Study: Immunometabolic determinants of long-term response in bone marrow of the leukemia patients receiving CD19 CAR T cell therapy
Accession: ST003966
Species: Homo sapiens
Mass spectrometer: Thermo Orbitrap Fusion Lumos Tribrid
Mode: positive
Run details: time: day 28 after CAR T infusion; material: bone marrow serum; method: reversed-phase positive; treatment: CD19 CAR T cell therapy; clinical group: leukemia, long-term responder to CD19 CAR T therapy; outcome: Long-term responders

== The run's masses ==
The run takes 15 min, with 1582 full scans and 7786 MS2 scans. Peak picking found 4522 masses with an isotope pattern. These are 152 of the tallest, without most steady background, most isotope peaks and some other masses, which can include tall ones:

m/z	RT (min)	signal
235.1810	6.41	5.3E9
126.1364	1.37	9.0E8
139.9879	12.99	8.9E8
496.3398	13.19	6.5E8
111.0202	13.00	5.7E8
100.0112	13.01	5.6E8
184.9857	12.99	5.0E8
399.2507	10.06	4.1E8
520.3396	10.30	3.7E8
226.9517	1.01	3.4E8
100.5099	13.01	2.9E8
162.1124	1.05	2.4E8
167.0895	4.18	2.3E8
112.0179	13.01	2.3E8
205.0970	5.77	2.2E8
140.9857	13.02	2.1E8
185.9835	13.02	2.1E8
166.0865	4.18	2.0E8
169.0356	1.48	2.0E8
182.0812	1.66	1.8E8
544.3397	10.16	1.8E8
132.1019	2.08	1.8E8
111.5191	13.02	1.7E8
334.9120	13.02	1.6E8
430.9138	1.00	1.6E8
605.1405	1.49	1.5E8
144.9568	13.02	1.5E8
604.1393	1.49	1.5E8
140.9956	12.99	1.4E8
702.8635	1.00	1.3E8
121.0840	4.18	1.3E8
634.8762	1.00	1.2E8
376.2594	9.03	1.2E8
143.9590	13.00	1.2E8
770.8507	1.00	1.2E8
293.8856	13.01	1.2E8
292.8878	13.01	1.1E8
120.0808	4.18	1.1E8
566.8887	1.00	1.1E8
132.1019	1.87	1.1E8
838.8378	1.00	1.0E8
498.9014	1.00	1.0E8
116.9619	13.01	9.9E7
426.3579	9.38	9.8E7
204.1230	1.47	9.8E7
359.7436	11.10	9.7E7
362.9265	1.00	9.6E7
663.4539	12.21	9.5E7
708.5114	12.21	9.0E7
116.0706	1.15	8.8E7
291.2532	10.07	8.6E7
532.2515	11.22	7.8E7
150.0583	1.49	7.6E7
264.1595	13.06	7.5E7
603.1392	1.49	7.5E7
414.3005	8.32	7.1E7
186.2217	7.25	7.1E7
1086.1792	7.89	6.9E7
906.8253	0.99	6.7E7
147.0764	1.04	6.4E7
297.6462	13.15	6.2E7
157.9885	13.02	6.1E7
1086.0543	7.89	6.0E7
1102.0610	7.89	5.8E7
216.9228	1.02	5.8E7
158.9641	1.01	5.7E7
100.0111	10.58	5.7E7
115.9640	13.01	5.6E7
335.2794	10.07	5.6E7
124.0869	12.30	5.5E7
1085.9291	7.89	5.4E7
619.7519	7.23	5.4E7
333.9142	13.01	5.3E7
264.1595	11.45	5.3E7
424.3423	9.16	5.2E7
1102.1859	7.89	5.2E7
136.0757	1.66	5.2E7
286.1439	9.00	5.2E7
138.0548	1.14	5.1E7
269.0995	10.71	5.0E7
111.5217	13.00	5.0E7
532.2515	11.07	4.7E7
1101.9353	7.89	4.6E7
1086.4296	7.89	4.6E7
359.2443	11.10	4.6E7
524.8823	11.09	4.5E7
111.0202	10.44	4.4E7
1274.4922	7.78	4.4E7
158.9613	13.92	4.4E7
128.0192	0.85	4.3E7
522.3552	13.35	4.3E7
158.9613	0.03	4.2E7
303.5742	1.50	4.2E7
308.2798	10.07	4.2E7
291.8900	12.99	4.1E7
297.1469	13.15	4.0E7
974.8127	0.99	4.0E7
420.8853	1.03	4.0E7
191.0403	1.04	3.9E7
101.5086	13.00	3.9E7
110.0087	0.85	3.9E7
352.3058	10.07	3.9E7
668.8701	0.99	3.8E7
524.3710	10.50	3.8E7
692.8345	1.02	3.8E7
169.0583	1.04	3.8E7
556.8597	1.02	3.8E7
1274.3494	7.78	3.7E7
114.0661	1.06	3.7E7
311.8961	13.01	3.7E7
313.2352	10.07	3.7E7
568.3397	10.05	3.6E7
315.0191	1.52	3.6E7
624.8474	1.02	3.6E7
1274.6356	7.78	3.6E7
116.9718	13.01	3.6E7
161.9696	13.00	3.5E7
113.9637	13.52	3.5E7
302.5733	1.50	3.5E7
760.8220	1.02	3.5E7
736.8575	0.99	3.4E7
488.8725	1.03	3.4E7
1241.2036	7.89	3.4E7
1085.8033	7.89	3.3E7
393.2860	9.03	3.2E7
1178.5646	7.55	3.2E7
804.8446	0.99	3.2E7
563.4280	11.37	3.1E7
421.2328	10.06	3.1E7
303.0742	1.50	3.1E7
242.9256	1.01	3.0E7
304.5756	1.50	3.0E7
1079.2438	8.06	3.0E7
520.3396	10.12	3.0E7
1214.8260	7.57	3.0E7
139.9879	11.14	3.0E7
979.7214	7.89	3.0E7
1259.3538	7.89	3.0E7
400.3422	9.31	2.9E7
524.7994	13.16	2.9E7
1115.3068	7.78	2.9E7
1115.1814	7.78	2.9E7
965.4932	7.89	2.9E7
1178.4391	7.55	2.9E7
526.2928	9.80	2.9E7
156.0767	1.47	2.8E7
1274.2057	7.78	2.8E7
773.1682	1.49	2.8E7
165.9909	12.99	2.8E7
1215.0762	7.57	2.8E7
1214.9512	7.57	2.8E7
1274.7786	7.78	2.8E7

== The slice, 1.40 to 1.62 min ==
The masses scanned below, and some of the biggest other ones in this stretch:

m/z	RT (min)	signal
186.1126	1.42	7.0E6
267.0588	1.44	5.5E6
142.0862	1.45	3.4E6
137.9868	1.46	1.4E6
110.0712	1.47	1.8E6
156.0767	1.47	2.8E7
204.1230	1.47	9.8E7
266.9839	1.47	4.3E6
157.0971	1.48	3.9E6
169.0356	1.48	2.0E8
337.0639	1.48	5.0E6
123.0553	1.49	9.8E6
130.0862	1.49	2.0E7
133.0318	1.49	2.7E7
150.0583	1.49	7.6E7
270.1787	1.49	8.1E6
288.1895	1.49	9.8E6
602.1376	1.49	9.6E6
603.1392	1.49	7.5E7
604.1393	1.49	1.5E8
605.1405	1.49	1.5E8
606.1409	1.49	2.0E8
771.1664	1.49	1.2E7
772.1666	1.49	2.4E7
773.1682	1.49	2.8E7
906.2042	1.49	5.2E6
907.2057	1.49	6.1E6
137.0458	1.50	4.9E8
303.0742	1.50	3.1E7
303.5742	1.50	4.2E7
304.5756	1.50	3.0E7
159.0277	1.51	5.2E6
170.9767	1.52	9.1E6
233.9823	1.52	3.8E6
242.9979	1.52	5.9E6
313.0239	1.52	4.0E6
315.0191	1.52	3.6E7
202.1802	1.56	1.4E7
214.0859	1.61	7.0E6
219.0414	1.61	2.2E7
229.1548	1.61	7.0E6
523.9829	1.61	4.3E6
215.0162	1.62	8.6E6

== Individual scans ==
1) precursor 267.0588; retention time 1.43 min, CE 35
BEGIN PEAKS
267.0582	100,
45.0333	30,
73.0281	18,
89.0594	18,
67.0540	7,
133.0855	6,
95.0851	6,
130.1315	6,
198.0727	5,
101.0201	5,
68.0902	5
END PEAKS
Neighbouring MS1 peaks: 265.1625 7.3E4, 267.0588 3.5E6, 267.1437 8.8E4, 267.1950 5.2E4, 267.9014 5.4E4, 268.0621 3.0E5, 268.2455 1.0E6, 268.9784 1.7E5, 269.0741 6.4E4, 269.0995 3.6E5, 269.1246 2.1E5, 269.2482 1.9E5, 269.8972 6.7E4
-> [M+Na]+ of C9H12N2O6, probably Pseudouridine, O=c1[nH]cc(C2OC(CO)C(O)C2O)c(=O)[nH]1. This ion alone may not settle the call.
Assigned peaks:
  267.0582 = C9H12N2NaO6+ (precursor)
  101.0201 = C2H6NaO3+
  95.0851 = C7H11+
  89.0594 = C4H9O2+
  73.0281 = C3H5O2+
  67.0540 = C5H7+
  45.0333 = C2H5O+

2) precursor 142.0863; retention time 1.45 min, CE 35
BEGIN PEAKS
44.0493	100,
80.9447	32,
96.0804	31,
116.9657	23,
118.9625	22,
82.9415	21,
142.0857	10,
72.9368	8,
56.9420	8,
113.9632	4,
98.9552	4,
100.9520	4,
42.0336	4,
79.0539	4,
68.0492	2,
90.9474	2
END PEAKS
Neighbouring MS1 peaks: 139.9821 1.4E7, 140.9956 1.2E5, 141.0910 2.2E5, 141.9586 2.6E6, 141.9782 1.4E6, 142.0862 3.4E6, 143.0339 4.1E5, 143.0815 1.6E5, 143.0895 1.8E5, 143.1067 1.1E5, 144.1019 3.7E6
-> Tentative composition C7H12NO2+. Class: Carboxylic acids and derivatives. The spectrum may be mixed.
Assigned peaks:
  142.0857 = C7H12NO2+ (precursor)
  96.0804 = C6H10N+ loss of CH2O2
  44.0493 = C2H6N+ loss of C5H6O2

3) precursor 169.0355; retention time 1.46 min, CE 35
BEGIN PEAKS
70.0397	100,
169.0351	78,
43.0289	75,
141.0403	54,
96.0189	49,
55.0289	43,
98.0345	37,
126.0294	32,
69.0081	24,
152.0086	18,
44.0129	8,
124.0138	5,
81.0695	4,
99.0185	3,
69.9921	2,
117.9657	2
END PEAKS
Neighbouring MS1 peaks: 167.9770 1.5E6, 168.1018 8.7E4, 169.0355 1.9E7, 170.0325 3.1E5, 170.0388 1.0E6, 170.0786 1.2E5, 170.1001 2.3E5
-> Level 2: Uric acid | C5H4N4O3 | [M+H]+ | Oc1nc(O)c2nc(O)[nH]c2n1.
Assigned peaks:
  169.0351 = C5H5N4O3+ (precursor)
  141.0403 = C4H5N4O2+ loss of CO
  126.0294 = C4H4N3O2+ loss of HNCO
  124.0138 = C4H2N3O2+ loss of CH3NO
  98.0345 = C3H4N3O+ loss of C2HNO2
  96.0189 = C3H2N3O+ loss of C2H3NO2
  69.9921 = C2NO2+ loss of C3H5N3O
  69.0081 = C2HN2O+
  55.0289 = C2H3N2+
  44.0129 = CH2NO+

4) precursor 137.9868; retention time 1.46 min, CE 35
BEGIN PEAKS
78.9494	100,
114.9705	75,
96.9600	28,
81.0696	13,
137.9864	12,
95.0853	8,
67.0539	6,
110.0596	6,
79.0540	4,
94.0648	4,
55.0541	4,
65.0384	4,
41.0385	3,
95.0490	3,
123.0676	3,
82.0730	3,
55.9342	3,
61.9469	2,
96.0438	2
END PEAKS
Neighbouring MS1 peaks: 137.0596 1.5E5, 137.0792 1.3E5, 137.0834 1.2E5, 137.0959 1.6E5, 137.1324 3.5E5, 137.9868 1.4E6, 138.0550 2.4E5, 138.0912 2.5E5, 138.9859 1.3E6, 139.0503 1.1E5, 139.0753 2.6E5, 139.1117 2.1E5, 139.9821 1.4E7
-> Formula: undetermined. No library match.

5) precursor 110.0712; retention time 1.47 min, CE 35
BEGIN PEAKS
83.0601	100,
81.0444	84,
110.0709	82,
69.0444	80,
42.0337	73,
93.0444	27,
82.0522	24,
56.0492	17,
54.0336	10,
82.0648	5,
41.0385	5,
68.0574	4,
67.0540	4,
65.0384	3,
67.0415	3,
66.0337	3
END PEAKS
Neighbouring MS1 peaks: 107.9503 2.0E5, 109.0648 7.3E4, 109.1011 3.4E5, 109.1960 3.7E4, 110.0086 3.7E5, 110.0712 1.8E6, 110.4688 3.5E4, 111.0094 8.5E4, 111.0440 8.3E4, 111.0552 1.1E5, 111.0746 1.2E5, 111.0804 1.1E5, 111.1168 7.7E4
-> Ion formula C5H8N3+; adduct and structure open. May be an in-source fragment.
Assigned peaks:
  110.0709 = C5H8N3+ (precursor)
  93.0444 = C5H5N2+ loss of NH3
  83.0601 = C4H7N2+ loss of HCN
  81.0444 = C4H5N2+ loss of CH3N
  69.0444 = C3H5N2+ loss of C2H3N
  56.0492 = C3H6N+ loss of C2H2N2
  54.0336 = C3H4N+ loss of C2H4N2
  42.0337 = C2H4N+ loss of C3H4N2
  41.0385 = C3H5+ loss of C2H3N3

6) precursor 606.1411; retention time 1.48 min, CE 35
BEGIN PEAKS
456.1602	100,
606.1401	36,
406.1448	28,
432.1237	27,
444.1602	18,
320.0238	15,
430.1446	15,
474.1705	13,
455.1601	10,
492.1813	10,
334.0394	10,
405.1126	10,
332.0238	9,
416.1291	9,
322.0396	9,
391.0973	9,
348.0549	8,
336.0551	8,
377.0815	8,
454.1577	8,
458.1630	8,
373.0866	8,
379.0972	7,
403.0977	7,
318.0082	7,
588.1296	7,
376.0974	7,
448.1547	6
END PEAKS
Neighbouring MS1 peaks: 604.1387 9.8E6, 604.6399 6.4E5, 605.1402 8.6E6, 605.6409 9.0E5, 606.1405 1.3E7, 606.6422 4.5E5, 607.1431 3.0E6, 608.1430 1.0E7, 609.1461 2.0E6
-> Tentative formulas, best first: C22H28N3O17+, score 0.38. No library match.

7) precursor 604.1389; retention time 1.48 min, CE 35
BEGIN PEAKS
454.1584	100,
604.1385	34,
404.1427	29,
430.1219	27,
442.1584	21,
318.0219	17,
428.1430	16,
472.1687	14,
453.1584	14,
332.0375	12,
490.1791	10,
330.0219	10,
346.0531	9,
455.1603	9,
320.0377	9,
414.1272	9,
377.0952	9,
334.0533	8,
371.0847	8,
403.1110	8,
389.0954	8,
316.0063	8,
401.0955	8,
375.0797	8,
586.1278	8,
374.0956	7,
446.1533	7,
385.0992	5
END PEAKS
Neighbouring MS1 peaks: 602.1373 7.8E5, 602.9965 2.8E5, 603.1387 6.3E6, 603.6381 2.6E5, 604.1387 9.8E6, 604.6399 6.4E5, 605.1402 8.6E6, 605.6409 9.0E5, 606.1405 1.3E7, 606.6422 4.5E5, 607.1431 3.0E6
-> Reads as multiply charged ion. This ion alone may not settle the call.

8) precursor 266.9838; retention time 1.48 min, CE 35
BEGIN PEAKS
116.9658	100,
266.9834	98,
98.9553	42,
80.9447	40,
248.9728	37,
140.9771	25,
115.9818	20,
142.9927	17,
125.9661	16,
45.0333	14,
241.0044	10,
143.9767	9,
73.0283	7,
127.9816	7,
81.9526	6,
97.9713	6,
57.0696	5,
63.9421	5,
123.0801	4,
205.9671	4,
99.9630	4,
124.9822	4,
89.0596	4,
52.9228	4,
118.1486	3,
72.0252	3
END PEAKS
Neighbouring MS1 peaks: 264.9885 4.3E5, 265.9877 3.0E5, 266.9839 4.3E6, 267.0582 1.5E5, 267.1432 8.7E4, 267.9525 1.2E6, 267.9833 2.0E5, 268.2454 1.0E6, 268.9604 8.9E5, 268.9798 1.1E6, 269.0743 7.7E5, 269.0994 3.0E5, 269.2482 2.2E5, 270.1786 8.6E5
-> Reads as inorganic or metal-containing ion.

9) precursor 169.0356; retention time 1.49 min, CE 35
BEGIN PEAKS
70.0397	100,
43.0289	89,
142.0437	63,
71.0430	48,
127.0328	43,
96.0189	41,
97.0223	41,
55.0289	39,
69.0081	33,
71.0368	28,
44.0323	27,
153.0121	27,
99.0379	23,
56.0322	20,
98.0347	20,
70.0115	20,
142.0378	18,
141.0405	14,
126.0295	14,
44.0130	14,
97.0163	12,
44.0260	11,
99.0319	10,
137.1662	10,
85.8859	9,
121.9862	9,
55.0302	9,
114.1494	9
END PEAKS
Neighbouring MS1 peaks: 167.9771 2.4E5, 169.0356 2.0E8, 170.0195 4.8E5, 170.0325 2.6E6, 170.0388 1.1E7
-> Tentatively Uric acid, O=c1[nH]c(=O)c2[nH]c(O)nc2[nH]1 (C5H4N4O3, [M+H]+).
Assigned peaks:
  141.0405 = C4H5N4O2+ loss of CO
  126.0295 = C4H4N3O2+ loss of HNCO
  98.0347 = C3H4N3O+ loss of C2HNO2
  97.0163 = C4H3NO2+•
  96.0189 = C3H2N3O+ loss of C2H3NO2
  69.0081 = C2HN2O+
  55.0289 = C2H3N2+
  44.0130 = CH2NO+
Structure candidates for C5H4N4O3 [M+H]+, most likely first:
  0.54 Uric acid, O=c1[nH]c(=O)c2[nH]c(O)nc2[nH]1
  0.08 2,4-dihydro-1H-pyrazolo[4,3-d]pyrimidine-3,5,7-trione, O=c1[nH]c(=O)c2[nH][nH]c(=O)c2[nH]1
  0.38 something else

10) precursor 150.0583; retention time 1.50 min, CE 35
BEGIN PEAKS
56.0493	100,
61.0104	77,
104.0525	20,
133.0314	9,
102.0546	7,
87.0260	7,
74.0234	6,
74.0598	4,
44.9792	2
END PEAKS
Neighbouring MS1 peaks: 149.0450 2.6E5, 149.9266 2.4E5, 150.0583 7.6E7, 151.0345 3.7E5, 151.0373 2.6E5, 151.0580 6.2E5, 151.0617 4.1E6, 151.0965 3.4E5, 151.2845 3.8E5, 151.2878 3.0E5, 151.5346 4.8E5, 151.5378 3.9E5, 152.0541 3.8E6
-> Level 2: Methionine | C5H11NO2S | [M+H]+ | CSCCC(N)C(=O)O.
Assigned peaks:
  133.0314 = C5H9O2S+ loss of NH3
  104.0525 = C4H10NS+ loss of CH2O2
  102.0546 = C4H8NO2+ loss of CH4S
  87.0260 = C4H7S+ loss of CH5NO2
  74.0598 = C3H8NO+ loss of C2H4OS
  74.0234 = C2H4NO2+ loss of C3H8S
  61.0104 = C2H5S+ loss of C3H7NO2
  56.0493 = C3H6N+ loss of C2H6O2S

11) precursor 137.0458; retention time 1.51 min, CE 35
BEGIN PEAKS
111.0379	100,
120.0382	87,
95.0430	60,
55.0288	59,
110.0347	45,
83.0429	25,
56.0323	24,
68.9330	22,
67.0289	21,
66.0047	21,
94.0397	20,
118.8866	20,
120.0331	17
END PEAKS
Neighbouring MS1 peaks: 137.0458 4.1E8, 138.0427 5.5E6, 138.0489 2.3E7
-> Ion formula C5H5N4O+; adduct and structure open. Some main peaks are unassigned, so the spectrum may be mixed.

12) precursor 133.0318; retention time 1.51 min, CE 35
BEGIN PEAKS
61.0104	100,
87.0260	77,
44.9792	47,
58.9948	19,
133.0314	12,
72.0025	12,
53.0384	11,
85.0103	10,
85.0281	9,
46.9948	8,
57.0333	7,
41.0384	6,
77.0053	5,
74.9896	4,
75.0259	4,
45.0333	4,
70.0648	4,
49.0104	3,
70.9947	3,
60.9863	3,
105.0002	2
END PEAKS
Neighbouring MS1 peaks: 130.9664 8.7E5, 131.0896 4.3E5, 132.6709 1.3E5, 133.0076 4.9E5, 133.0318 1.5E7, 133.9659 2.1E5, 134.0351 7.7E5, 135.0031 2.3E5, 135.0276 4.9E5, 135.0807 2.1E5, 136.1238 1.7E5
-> Appears at about the same time as scan 10, and the two masses fit one molecule, C5H11NO2S, as [M+H]+ there and [M+H-NH3]+ here. So this ion is probably C5H9O2S+.
Assigned peaks:
  133.0314 = C5H9O2S+ (precursor)
  87.0260 = C4H7S+ loss of CH2O2
  85.0281 = C4H5O2+ loss of CH4S
  85.0103 = C4H5S+ loss of CH4O2
  77.0053 = C2H5OS+ loss of C3H4O
  75.0259 = C3H7S+ loss of C2H2O2
  74.9896 = C2H3OS+ loss of C3H6O
  61.0104 = C2H5S+ loss of C3H4O2
  58.9948 = C2H3S+ loss of C3H6O2
  57.0333 = C3H5O+ loss of C2H4OS
  53.0384 = C4H5+ loss of CH4O2S
  46.9948 = CH3S+ loss of C4H6O2
  45.0333 = C2H5O+ loss of C3H4OS
  44.9792 = CHS+ loss of C4H8O2
  41.0384 = C3H5+ loss of C2H4O2S

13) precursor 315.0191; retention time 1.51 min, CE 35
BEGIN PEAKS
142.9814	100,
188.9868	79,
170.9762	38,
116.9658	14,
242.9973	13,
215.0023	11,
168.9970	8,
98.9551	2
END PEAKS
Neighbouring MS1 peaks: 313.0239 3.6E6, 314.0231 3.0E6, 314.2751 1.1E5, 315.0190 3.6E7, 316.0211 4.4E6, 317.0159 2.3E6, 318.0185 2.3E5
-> Reads as inorganic or metal-containing ion.

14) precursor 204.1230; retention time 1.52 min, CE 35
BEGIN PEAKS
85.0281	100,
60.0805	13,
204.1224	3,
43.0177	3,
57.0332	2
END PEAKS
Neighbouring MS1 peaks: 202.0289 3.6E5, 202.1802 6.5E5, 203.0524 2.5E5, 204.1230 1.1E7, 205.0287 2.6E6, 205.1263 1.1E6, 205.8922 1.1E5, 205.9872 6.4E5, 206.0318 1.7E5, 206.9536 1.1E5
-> Ion formula C9H18NO4+; adduct and structure open. Class: Carboxylic acids and derivatives.
Assigned peaks:
  204.1224 = C9H18NO4+ (precursor)
  85.0281 = C4H5O2+
  60.0805 = C3H10N+

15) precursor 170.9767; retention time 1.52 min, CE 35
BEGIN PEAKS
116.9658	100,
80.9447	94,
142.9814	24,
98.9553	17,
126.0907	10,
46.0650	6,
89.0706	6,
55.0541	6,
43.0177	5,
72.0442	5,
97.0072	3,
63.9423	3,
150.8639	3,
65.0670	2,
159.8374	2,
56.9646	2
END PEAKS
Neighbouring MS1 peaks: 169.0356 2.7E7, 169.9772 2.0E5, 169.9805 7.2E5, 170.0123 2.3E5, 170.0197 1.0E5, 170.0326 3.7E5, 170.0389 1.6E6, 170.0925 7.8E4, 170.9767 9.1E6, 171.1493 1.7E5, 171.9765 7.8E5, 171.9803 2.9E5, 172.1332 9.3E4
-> Reads as inorganic or metal-containing ion. A better scan would help confirm this.

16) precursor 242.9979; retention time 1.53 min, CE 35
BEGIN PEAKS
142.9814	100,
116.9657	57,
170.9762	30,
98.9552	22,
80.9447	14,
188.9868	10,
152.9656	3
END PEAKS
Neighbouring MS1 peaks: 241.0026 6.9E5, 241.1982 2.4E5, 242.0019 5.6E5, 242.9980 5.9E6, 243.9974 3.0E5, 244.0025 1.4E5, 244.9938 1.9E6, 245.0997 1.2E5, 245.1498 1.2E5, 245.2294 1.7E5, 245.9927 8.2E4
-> Reads as inorganic or metal-containing ion.

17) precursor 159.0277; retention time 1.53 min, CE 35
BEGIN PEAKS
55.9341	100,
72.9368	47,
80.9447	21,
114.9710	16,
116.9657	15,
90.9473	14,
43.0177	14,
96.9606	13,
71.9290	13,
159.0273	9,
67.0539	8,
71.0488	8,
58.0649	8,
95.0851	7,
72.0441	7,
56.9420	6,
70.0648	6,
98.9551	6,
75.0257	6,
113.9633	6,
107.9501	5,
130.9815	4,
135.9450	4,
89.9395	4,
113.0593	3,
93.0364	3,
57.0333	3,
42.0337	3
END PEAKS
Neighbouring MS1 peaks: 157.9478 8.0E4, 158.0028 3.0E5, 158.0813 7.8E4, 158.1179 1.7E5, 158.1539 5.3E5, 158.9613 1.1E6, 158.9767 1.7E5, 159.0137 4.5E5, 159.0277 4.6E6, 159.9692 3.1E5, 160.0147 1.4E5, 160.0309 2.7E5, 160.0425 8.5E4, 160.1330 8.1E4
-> Ion formula C5H4N4NaO+; adduct and structure open. This ion alone may not settle the call. Some main peaks are unassigned, so the spectrum may be mixed.

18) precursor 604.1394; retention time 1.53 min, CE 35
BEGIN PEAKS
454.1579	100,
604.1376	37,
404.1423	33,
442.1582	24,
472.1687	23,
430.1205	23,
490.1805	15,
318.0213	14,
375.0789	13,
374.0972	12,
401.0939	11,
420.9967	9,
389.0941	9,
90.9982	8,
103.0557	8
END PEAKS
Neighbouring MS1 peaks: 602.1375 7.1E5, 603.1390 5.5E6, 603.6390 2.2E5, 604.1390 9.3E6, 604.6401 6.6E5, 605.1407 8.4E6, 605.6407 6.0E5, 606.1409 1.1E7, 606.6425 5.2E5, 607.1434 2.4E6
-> Reads as multiply charged ion. This ion alone may not settle the call.

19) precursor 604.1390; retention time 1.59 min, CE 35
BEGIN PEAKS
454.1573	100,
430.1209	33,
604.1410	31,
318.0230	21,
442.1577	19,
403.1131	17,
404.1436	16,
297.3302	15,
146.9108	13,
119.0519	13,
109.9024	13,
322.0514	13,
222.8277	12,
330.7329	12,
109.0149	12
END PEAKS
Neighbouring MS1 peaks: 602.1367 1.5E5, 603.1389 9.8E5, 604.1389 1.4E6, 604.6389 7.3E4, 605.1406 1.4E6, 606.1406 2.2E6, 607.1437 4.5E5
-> Reads as multiply charged ion. This ion alone may not settle the call.

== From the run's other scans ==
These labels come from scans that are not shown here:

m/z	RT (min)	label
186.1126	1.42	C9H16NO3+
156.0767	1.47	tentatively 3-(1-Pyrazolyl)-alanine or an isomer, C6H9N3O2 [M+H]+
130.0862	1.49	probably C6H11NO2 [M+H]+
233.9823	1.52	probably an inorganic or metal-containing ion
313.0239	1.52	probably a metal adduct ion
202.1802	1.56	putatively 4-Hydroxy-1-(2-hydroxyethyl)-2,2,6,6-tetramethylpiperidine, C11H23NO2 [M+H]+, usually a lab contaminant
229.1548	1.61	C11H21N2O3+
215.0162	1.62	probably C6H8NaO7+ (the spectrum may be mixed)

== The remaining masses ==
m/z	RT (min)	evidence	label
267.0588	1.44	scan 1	likely Pseudouridine, C9H12N2O6 [M+Na]+
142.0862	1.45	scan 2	tentatively C7H12NO2+ (the spectrum may be mixed)
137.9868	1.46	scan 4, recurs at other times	not assigned (perhaps background, or a peak's tail)
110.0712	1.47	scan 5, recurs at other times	C5H8N3+ (perhaps background, or a peak's tail)
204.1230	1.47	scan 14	C9H18NO4+
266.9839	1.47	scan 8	probably an inorganic or metal-containing ion
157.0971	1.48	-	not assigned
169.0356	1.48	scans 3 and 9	putatively Uric acid, C5H4N4O3 [M+H]+
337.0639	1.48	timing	probably [2M+H]+ of the molecule that gives 169.0356 (putatively Uric acid)
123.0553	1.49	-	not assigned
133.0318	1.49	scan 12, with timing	probably [M+H-NH3]+ of the molecule that gives 150.0583 (putatively Methionine)
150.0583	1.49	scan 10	putatively Methionine, C5H11NO2S [M+H]+
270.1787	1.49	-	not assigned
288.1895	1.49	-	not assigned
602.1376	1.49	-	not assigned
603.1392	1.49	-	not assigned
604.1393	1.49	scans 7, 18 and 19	probably a multiply charged ion
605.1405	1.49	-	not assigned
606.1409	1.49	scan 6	not assigned
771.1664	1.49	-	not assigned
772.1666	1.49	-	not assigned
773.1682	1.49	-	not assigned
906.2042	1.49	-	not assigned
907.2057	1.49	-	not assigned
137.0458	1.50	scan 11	probably C5H5N4O+ (the spectrum may be mixed)
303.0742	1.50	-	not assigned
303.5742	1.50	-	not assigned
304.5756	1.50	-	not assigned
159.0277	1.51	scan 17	probably C5H4N4NaO+ (the spectrum may be mixed)
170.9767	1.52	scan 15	probably an inorganic or metal-containing ion
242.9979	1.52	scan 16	probably an inorganic or metal-containing ion
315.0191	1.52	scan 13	probably an inorganic or metal-containing ion
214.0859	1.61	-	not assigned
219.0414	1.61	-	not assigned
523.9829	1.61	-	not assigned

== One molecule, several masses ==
- At 1.48 min, 2 masses probably come from one molecule, putatively Uric acid (C5H4N4O3): 169.0356 [M+H]+ and 337.0639 [2M+H]+.
- At 1.49 min, 2 masses probably come from one molecule, putatively Methionine (C5H11NO2S): 150.0583 [M+H]+ and 133.0318 [M+H-NH3]+.